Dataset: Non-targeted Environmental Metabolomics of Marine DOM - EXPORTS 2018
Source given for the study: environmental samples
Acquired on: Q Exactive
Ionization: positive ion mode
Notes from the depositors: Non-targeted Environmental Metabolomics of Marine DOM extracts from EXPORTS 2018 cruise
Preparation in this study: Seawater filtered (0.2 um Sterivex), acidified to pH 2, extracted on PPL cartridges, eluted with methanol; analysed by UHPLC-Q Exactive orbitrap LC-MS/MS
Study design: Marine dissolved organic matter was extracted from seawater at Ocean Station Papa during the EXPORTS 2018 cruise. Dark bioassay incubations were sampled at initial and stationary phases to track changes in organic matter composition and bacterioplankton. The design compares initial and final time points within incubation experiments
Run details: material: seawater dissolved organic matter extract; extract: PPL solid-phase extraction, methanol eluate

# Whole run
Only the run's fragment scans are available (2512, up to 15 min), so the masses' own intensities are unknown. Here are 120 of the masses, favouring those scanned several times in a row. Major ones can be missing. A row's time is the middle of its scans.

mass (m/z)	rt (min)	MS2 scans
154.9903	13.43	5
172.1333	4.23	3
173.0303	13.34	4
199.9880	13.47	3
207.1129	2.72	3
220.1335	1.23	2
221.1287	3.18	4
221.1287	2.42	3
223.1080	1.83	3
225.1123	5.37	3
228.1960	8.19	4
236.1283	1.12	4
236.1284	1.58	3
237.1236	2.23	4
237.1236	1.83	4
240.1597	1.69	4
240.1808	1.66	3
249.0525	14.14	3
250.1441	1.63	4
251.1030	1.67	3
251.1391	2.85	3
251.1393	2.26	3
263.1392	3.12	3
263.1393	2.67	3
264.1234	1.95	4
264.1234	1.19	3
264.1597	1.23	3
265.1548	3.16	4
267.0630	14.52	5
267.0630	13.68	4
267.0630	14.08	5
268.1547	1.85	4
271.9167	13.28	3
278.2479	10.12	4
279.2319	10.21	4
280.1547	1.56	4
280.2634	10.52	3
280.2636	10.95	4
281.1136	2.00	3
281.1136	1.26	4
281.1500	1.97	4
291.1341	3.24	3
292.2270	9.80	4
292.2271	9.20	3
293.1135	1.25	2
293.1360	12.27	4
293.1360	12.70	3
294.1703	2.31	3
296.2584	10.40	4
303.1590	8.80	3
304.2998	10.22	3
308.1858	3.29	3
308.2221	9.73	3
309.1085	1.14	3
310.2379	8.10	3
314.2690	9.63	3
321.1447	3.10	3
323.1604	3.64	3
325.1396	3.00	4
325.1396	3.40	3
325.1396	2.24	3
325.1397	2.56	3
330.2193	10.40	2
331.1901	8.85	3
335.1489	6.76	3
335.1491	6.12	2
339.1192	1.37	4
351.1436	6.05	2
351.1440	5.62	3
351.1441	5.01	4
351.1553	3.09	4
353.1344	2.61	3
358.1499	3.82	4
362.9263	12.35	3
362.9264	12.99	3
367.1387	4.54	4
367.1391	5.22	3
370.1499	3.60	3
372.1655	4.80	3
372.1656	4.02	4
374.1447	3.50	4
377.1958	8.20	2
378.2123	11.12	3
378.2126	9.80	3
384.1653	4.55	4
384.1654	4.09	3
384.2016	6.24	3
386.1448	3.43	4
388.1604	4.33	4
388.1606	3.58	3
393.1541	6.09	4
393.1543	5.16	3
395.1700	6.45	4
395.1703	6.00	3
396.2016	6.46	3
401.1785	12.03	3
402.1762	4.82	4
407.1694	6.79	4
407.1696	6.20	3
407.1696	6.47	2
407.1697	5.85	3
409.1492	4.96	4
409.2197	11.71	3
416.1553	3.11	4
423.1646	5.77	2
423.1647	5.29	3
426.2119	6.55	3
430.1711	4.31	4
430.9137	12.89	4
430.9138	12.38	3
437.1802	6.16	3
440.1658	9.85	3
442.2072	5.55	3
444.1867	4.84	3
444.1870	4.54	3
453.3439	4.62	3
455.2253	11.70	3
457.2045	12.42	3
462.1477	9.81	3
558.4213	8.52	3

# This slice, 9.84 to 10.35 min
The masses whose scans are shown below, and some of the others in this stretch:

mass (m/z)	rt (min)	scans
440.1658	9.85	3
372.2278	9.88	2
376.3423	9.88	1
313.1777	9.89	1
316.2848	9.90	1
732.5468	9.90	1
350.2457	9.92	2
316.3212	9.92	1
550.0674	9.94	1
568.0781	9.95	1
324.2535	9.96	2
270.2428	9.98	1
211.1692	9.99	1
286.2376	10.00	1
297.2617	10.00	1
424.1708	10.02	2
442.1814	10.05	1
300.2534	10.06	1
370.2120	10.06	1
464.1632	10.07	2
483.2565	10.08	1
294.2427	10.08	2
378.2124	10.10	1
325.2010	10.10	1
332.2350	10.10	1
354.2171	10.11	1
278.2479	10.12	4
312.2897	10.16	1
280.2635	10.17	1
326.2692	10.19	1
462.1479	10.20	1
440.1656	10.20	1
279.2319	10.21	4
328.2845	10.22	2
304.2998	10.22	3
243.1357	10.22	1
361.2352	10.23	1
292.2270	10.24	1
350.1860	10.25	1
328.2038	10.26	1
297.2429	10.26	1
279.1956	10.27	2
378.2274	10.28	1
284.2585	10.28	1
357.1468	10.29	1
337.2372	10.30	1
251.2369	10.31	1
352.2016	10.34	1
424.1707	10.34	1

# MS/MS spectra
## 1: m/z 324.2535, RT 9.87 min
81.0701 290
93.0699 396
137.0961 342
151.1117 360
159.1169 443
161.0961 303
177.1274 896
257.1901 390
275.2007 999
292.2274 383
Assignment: Ion formula C19H34NO3+; adduct and structure open.
Peaks:
  292.2274 C18H30NO2+ (CH4O lost)
  275.2007 C18H27O2+
  257.1901 C18H25O+
  177.1274 C12H17O+
  161.0961 C11H13O+
  159.1169 C12H15+
  151.1117 C10H15O+
  137.0961 C9H13O+
  93.0699 C7H9+
  81.0701 C6H9+

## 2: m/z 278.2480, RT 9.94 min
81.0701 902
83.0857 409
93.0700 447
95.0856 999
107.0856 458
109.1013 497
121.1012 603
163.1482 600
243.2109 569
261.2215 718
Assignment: Ion formula C18H32NO+; adduct and structure open.
Peaks:
  261.2215 C18H29O+ (NH3 lost)
  243.2109 C18H27+ (H2O + NH3 lost)
  163.1482 C12H19+
  121.1012 C9H13+
  109.1013 C8H13+
  107.0856 C8H11+
  95.0856 C7H11+
  93.0700 C7H9+
  83.0857 C6H11+
  81.0701 C6H9+

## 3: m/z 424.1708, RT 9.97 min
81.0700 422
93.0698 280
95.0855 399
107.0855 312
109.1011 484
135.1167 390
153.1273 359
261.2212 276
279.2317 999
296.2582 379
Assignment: Small ions: 153.1273 C10H17O+, 135.1167 C10H15+, 109.1011 C8H13+, 107.0855 C8H11+, 95.0855 C7H11+, 93.0698 C7H9+, 81.0700 C6H9+.

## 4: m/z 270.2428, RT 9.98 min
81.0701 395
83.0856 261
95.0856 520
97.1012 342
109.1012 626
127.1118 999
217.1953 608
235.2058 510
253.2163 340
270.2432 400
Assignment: Ion formula C16H32NO2+; adduct and structure open.
Peaks:
  270.2432 precursor
  253.2163 C16H29O2+ (NH3 lost)
  235.2058 C16H27O+ (H2O + NH3 lost)
  217.1953 C16H25+ (2 H2O + NH3 lost)
  127.1118 C8H15O+
  109.1012 C8H13+
  97.1012 C7H13+
  95.0856 C7H11+
  83.0856 C6H11+
  81.0701 C6H9+

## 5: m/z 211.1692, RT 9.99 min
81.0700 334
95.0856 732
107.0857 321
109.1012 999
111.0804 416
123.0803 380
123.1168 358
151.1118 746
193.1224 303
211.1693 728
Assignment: Likely formula C13H22O2 ([M+H]+, ion C13H23O2+).
Peaks:
  211.1693 precursor
  151.1118 C10H15O+ (C3H8O lost)
  123.1168 C9H15+ (C4H8O2 lost)
  111.0804 C7H11O+
  109.1012 C8H13+
  107.0857 C8H11+
  95.0856 C7H11+
  81.0700 C6H9+

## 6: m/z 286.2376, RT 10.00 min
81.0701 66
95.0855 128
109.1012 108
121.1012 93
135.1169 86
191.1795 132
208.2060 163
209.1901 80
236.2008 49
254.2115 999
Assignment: Likely formula C16H31NO3 ([M+H]+, ion C16H32NO3+).
Peaks:
  254.2115 C15H28NO2+ (CH4O lost)
  236.2008 C15H26NO+
  209.1901 C14H25O+ (C2H7NO2 lost)
  208.2060 C14H26N+ (C2H6O3 lost)
  191.1795 C14H23+
  135.1169 C10H15+
  121.1012 C9H13+
  109.1012 C8H13+
  95.0855 C7H11+
  81.0701 C6H9+

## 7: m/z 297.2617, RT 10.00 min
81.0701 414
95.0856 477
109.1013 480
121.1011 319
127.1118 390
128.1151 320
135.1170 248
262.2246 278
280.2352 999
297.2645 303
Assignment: Ion formula probably C18H34NO2+. What was isolated is the M+1 isotope of that ion.

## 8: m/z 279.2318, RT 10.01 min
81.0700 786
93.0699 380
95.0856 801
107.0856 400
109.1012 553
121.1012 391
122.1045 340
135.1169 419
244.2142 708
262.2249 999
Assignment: Ion formula C18H31O2+; adduct and structure open.
Peaks:
  135.1169 C10H15+
  121.1012 C9H13+
  109.1012 C8H13+
  107.0856 C8H11+
  95.0856 C7H11+
  93.0699 C7H9+
  81.0700 C6H9+

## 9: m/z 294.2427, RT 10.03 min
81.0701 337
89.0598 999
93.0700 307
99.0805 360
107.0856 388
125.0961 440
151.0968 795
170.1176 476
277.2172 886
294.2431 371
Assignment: Tentatively the lipid FA 18:3;O amide (C18H31NO2, [M+H]+).
Peaks:
  294.2431 precursor
  277.2172 C18H29O2+ (NH3 lost)
  170.1176 C9H16NO2+
  125.0961 C8H13O+
  107.0856 C8H11+
  99.0805 C6H11O+
  93.0700 C7H9+
  81.0701 C6H9+

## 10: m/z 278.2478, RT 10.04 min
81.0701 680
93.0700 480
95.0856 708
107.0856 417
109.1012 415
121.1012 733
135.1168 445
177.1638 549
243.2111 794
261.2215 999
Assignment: Ion formula C18H32NO+; adduct and structure open.
Peaks:
  261.2215 C18H29O+ (NH3 lost)
  243.2111 C18H27+ (H2O + NH3 lost)
  177.1638 C13H21+
  135.1168 C10H15+
  121.1012 C9H13+
  109.1012 C8H13+
  107.0856 C8H11+
  95.0856 C7H11+
  93.0700 C7H9+
  81.0701 C6H9+

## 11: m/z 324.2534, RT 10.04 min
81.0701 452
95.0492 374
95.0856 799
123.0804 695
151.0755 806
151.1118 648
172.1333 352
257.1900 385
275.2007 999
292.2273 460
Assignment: Ion formula C19H34NO3+; adduct and structure open.
Peaks:
  292.2273 C18H30NO2+ (CH4O lost)
  275.2007 C18H27O2+
  257.1900 C18H25O+
  172.1333 C9H18NO2+
  151.1118 C10H15O+
  151.0755 C9H11O2+
  95.0856 C7H11+
  95.0492 C6H7O+
  81.0701 C6H9+

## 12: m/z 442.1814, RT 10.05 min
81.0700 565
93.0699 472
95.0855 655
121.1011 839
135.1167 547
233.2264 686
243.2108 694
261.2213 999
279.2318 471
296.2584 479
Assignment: Small ions: 135.1167 C10H15+, 121.1011 C9H13+, 95.0855 C7H11+, 93.0699 C7H9+, 81.0700 C6H9+. Tentative formulas, best first: C21H33NO5PS+, score 0.10.

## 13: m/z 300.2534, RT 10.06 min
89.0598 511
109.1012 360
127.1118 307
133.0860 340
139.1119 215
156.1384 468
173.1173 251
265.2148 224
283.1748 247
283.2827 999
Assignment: Ion formula C17H34NO3+; adduct and structure open.
Peaks:
  173.1173 C9H17O3+
  156.1384 C9H18NO+
  139.1119 C9H15O+
  127.1118 C8H15O+
  109.1012 C8H13+

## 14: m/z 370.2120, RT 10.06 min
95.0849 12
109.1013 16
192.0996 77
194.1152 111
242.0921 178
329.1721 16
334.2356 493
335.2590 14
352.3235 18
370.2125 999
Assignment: Ion formula probably C18H34ClNNaO3+.
Peaks:
  370.2125 precursor
  334.2356 C18H33NNaO3+ (HCl lost)
  242.0921 C10H18ClNNaO2+
  194.1152 C9H17NNaO2+
  192.0996 C9H15NNaO2+

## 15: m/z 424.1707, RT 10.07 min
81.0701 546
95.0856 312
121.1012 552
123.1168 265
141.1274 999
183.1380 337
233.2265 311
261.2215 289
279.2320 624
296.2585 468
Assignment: Small ions: 141.1274 C9H17O+, 123.1168 C9H15+, 121.1012 C9H13+, 95.0856 C7H11+, 81.0701 C6H9+.

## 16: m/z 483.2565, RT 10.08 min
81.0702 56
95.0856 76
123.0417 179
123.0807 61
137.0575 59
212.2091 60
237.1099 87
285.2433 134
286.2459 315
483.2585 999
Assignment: Likely formula C23H40O9 ([M+Na]+, ion C23H40NaO9+).
Peaks:
  483.2585 precursor
  285.2433 C17H33O3+
  237.1099 C11H18NaO4+
  137.0575 C6H10NaO2+
  123.0417 C5H8NaO2+
  95.0856 C7H11+
  81.0702 C6H9+

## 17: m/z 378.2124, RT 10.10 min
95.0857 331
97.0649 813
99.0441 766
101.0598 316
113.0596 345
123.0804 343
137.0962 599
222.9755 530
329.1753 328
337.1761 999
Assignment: Ion formula C17H32NO8+; adduct and structure open.
Peaks:
  137.0962 C9H13O+
  113.0596 C6H9O2+
  101.0598 C5H9O2+
  99.0441 C5H7O2+
  97.0649 C6H9O+
  95.0857 C7H11+
Structure candidates for C17H28O8 [M+NH4]+, most likely first:
  0.25 C(OCC(COCC1CO1)(COCC1CO1)COCC1CO1)C1CO1
  0.75 none of these

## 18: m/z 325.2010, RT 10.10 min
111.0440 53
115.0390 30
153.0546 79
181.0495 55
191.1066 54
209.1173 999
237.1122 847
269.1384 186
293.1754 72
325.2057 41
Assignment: Ion formula probably C18H29O5+.
Peaks:
  293.1754 C17H25O4+ (CH4O lost)
  269.1384 C14H21O5+ (C4H8 lost)
  237.1122 C13H17O4+ (C5H12O lost)
  209.1173 C12H17O3+
  191.1066 C12H15O2+
  181.0495 C9H9O4+
  153.0546 C8H9O3+
  111.0440 C6H7O2+

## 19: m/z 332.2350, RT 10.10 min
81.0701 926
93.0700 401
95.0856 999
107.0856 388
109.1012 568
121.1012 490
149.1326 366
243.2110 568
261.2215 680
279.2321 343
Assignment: Small ions: 149.1326 C11H17+, 121.1012 C9H13+, 109.1012 C8H13+, 107.0856 C8H11+, 95.0856 C7H11+, 93.0700 C7H9+, 81.0701 C6H9+.

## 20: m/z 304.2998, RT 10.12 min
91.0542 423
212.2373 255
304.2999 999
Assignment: Benzododecinium, CCCCCCCCCCCC[N+](C)(C)Cc1ccccc1 or a close isomer (C21H38N, [M]+). Class: Benzene and substituted derivatives.
Peaks:
  304.2999 precursor
  212.2373 C14H30N+ (C7H8 lost)
  91.0542 C7H7+

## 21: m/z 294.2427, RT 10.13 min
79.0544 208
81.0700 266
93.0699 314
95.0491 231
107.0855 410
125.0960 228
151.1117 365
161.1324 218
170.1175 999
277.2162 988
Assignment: Ion formula C18H32NO2+; adduct and structure open.
Peaks:
  277.2162 C18H29O2+ (NH3 lost)
  170.1175 C9H16NO2+
  161.1324 C12H17+
  151.1117 C10H15O+
  125.0960 C8H13O+
  107.0855 C8H11+
  95.0491 C6H7O+
  93.0699 C7H9+
  81.0700 C6H9+
  79.0544 C6H7+

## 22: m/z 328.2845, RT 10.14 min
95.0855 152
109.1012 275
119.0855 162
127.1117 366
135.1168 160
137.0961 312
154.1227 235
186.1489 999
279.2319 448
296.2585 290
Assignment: Ion formula C19H38NO3+; adduct and structure open.
Peaks:
  296.2585 C18H34NO2+ (CH4O lost)
  279.2319 C18H31O2+
  186.1489 C10H20NO2+
  154.1227 C9H16NO+
  137.0961 C9H13O+
  135.1168 C10H15+
  127.1117 C8H15O+
  119.0855 C9H11+
  109.1012 C8H13+
  95.0855 C7H11+

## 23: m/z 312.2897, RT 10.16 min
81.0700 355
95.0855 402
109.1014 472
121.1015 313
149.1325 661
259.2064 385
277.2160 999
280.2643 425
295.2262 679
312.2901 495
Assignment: Ion formula probably C19H38NO2+. Another ion of the same compound would help confirm this.
Peaks:
  312.2901 precursor
  280.2643 C18H34NO+ (CH4O lost)
  149.1325 C11H17+
  121.1015 C9H13+
  109.1014 C8H13+
  95.0855 C7H11+
  81.0700 C6H9+

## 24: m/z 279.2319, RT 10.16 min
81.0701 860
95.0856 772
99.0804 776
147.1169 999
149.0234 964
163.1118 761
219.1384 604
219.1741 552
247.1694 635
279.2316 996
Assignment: Ion formula C18H31O2+; adduct and structure open.
Peaks:
  279.2316 precursor
  219.1741 C15H23O+ (C3H8O lost)
  163.1118 C11H15O+
  147.1169 C11H15+
  99.0804 C6H11O+
  95.0856 C7H11+
  81.0701 C6H9+

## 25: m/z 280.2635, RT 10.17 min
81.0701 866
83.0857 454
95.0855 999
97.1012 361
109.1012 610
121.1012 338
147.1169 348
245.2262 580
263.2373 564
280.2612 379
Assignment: Ion formula C18H34NO+; adduct and structure open.
Peaks:
  280.2612 precursor
  263.2373 C18H31O+ (NH3 lost)
  245.2262 C18H29+ (H2O + NH3 lost)
  147.1169 C11H15+
  121.1012 C9H13+
  109.1012 C8H13+
  97.1012 C7H13+
  95.0855 C7H11+
  83.0857 C6H11+
  81.0701 C6H9+

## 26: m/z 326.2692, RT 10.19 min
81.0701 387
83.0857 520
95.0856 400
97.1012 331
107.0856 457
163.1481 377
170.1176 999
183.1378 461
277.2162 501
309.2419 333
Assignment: Ion formula C19H36NO3+; adduct and structure open.
Peaks:
  309.2419 C19H33O3+ (NH3 lost)
  277.2162 C18H29O2+
  183.1378 C11H19O2+
  170.1176 C9H16NO2+
  163.1481 C12H19+
  107.0856 C8H11+
  97.1012 C7H13+
  95.0856 C7H11+
  83.0857 C6H11+
  81.0701 C6H9+

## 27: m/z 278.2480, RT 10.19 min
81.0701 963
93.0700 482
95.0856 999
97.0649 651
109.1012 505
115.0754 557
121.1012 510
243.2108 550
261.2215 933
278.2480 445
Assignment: Ion formula C18H32NO+; adduct and structure open.
Peaks:
  278.2480 precursor
  261.2215 C18H29O+ (NH3 lost)
  243.2108 C18H27+ (H2O + NH3 lost)
  121.1012 C9H13+
  109.1012 C8H13+
  97.0649 C6H9O+
  95.0856 C7H11+
  93.0700 C7H9+
  81.0701 C6H9+

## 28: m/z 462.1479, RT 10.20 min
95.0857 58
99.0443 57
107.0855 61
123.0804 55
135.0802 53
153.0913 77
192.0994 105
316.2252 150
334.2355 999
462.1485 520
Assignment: Small ions: 153.0913 C9H13O2+, 135.0802 C9H11O+, 107.0855 C8H11+, 99.0443 C5H7O2+, 95.0857 C7H11+.

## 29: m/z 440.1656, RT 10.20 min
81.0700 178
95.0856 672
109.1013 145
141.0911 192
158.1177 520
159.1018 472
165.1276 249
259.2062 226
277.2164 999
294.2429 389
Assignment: Ion formula probably C22H31ClNO4S+.
Peaks:
  277.2164 C18H29O2+
  259.2062 C18H27O+
  165.1276 C11H17O+
  159.1018 C8H15O3+
  158.1177 C8H16NO2+
  141.0911 C8H13O2+
  109.1013 C8H13+
  95.0856 C7H11+
  81.0700 C6H9+
Structure candidates for C22H30ClNO4S [M+H]+, most likely first:
  0.11 Cc1cc(Cl)ccc1S(=O)(=O)NCC1C2CCC(CC2)C1C=CCCCC(=O)O
  0.89 none of these

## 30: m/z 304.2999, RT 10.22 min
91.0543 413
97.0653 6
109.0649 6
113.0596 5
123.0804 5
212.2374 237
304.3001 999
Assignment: Benzododecinium, CCCCCCCCCCCC[N+](C)(C)Cc1ccccc1 or a close isomer (C21H38N, [M]+). Class: Benzene and substituted derivatives.
Peaks:
  304.3001 precursor
  212.2374 C14H30N+ (C7H8 lost)
  91.0543 C7H7+

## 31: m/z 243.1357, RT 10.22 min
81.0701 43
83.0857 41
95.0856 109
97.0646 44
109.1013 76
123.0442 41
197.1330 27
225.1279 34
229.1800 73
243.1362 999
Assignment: Tentatively 2,6-Di-tert-butyl-1,4-benzoquinone, CC(C)(C)C1=CC(=O)C=C(C(C)(C)C)C1=O (C14H20O2, [M+Na]+). Another ion of the same compound would help confirm this.
Peaks:
  243.1362 precursor
  123.0442 C7H7O2+
  109.1013 C8H13+
  97.0646 C6H9O+
  95.0856 C7H11+
  83.0857 C6H11+
  81.0701 C6H9+

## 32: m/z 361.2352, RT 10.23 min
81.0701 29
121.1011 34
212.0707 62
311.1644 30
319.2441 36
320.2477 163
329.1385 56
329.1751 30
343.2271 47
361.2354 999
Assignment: Ion formula probably C20H34NaO4+. This scan alone may not settle the call.
Peaks:
  361.2354 precursor
  121.1011 C9H13+
  81.0701 C6H9+

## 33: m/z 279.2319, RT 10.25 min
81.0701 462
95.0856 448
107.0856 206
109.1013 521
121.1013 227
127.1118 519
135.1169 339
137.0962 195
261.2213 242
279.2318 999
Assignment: Ion formula C18H31O2+; adduct and structure open.
Peaks:
  279.2318 precursor
  261.2213 C18H29O+ (H2O lost)
  137.0962 C9H13O+
  135.1169 C10H15+
  127.1118 C8H15O+
  121.1013 C9H13+
  109.1013 C8H13+
  107.0856 C8H11+
  95.0856 C7H11+
  81.0701 C6H9+

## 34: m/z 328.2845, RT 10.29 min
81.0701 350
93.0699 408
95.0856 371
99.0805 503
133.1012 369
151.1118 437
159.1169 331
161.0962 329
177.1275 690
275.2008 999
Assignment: Ion formula probably C19H38NO3+.
Peaks:
  177.1275 C12H17O+
  161.0962 C11H13O+
  159.1169 C12H15+
  151.1118 C10H15O+
  133.1012 C10H13+
  99.0805 C6H11O+
  95.0856 C7H11+
  93.0699 C7H9+
  81.0701 C6H9+

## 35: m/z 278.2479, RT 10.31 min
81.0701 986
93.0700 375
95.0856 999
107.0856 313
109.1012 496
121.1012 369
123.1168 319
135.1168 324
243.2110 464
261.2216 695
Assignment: Ion formula C18H32NO+; adduct and structure open.
Peaks:
  261.2216 C18H29O+ (NH3 lost)
  243.2110 C18H27+ (H2O + NH3 lost)
  135.1168 C10H15+
  123.1168 C9H15+
  121.1012 C9H13+
  109.1012 C8H13+
  107.0856 C8H11+
  95.0856 C7H11+
  93.0700 C7H9+
  81.0701 C6H9+

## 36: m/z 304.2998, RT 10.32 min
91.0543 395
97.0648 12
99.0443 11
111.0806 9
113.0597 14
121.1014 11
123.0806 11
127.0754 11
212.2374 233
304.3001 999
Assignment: Benzododecinium, CCCCCCCCCCCC[N+](C)(C)Cc1ccccc1 or a close isomer (C21H38N, [M]+). Class: Benzene and substituted derivatives.
Peaks:
  304.3001 precursor
  212.2374 C14H30N+ (C7H8 lost)
  91.0543 C7H7+

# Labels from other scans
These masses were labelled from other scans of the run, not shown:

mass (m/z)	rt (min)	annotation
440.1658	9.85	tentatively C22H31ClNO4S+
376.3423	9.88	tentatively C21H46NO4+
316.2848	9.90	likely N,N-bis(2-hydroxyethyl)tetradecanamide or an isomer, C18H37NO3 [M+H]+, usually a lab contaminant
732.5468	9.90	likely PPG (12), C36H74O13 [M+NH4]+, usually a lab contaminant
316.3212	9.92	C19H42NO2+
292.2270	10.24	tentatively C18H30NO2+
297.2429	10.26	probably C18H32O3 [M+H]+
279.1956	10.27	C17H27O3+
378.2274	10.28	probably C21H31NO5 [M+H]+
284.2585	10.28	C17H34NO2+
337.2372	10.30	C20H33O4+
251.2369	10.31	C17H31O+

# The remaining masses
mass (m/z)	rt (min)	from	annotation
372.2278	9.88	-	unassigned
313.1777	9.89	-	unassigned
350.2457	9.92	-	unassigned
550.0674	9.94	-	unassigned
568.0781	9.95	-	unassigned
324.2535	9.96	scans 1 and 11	C19H34NO3+
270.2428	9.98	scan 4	C16H32NO2+
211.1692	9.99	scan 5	probably C13H22O2 [M+H]+
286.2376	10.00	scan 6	probably C16H31NO3 [M+H]+
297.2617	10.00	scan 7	perhaps an isotope peak of C18H34NO2+
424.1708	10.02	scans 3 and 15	unassigned
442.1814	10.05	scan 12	unassigned
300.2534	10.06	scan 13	C17H34NO3+
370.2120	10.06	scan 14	tentatively C18H34ClNNaO3+
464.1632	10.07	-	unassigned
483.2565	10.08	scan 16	probably C23H40O9 [M+Na]+
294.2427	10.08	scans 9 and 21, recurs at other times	tentatively FA 18:3;O amide, C18H31NO2 [M+H]+ (perhaps background, or a peak's tail)
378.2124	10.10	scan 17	C17H32NO8+
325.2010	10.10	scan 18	tentatively C18H29O5+
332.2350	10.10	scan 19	unassigned
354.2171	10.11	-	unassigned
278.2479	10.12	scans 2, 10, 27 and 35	C18H32NO+
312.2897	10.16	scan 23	tentatively C19H38NO2+
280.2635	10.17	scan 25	C18H34NO+
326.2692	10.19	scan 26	C19H36NO3+
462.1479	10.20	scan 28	unassigned
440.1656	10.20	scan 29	tentatively C22H31ClNO4S+
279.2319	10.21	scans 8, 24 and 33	C18H31O2+
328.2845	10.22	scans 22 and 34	C19H38NO3+
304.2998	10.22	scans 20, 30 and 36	Benzododecinium or an isomer, C21H38N [M]+, usually a lab contaminant
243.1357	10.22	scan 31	tentatively 2,6-Di-tert-butyl-1,4-benzoquinone, C14H20O2 [M+Na]+, usually a lab contaminant
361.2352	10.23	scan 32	tentatively C20H34NaO4+
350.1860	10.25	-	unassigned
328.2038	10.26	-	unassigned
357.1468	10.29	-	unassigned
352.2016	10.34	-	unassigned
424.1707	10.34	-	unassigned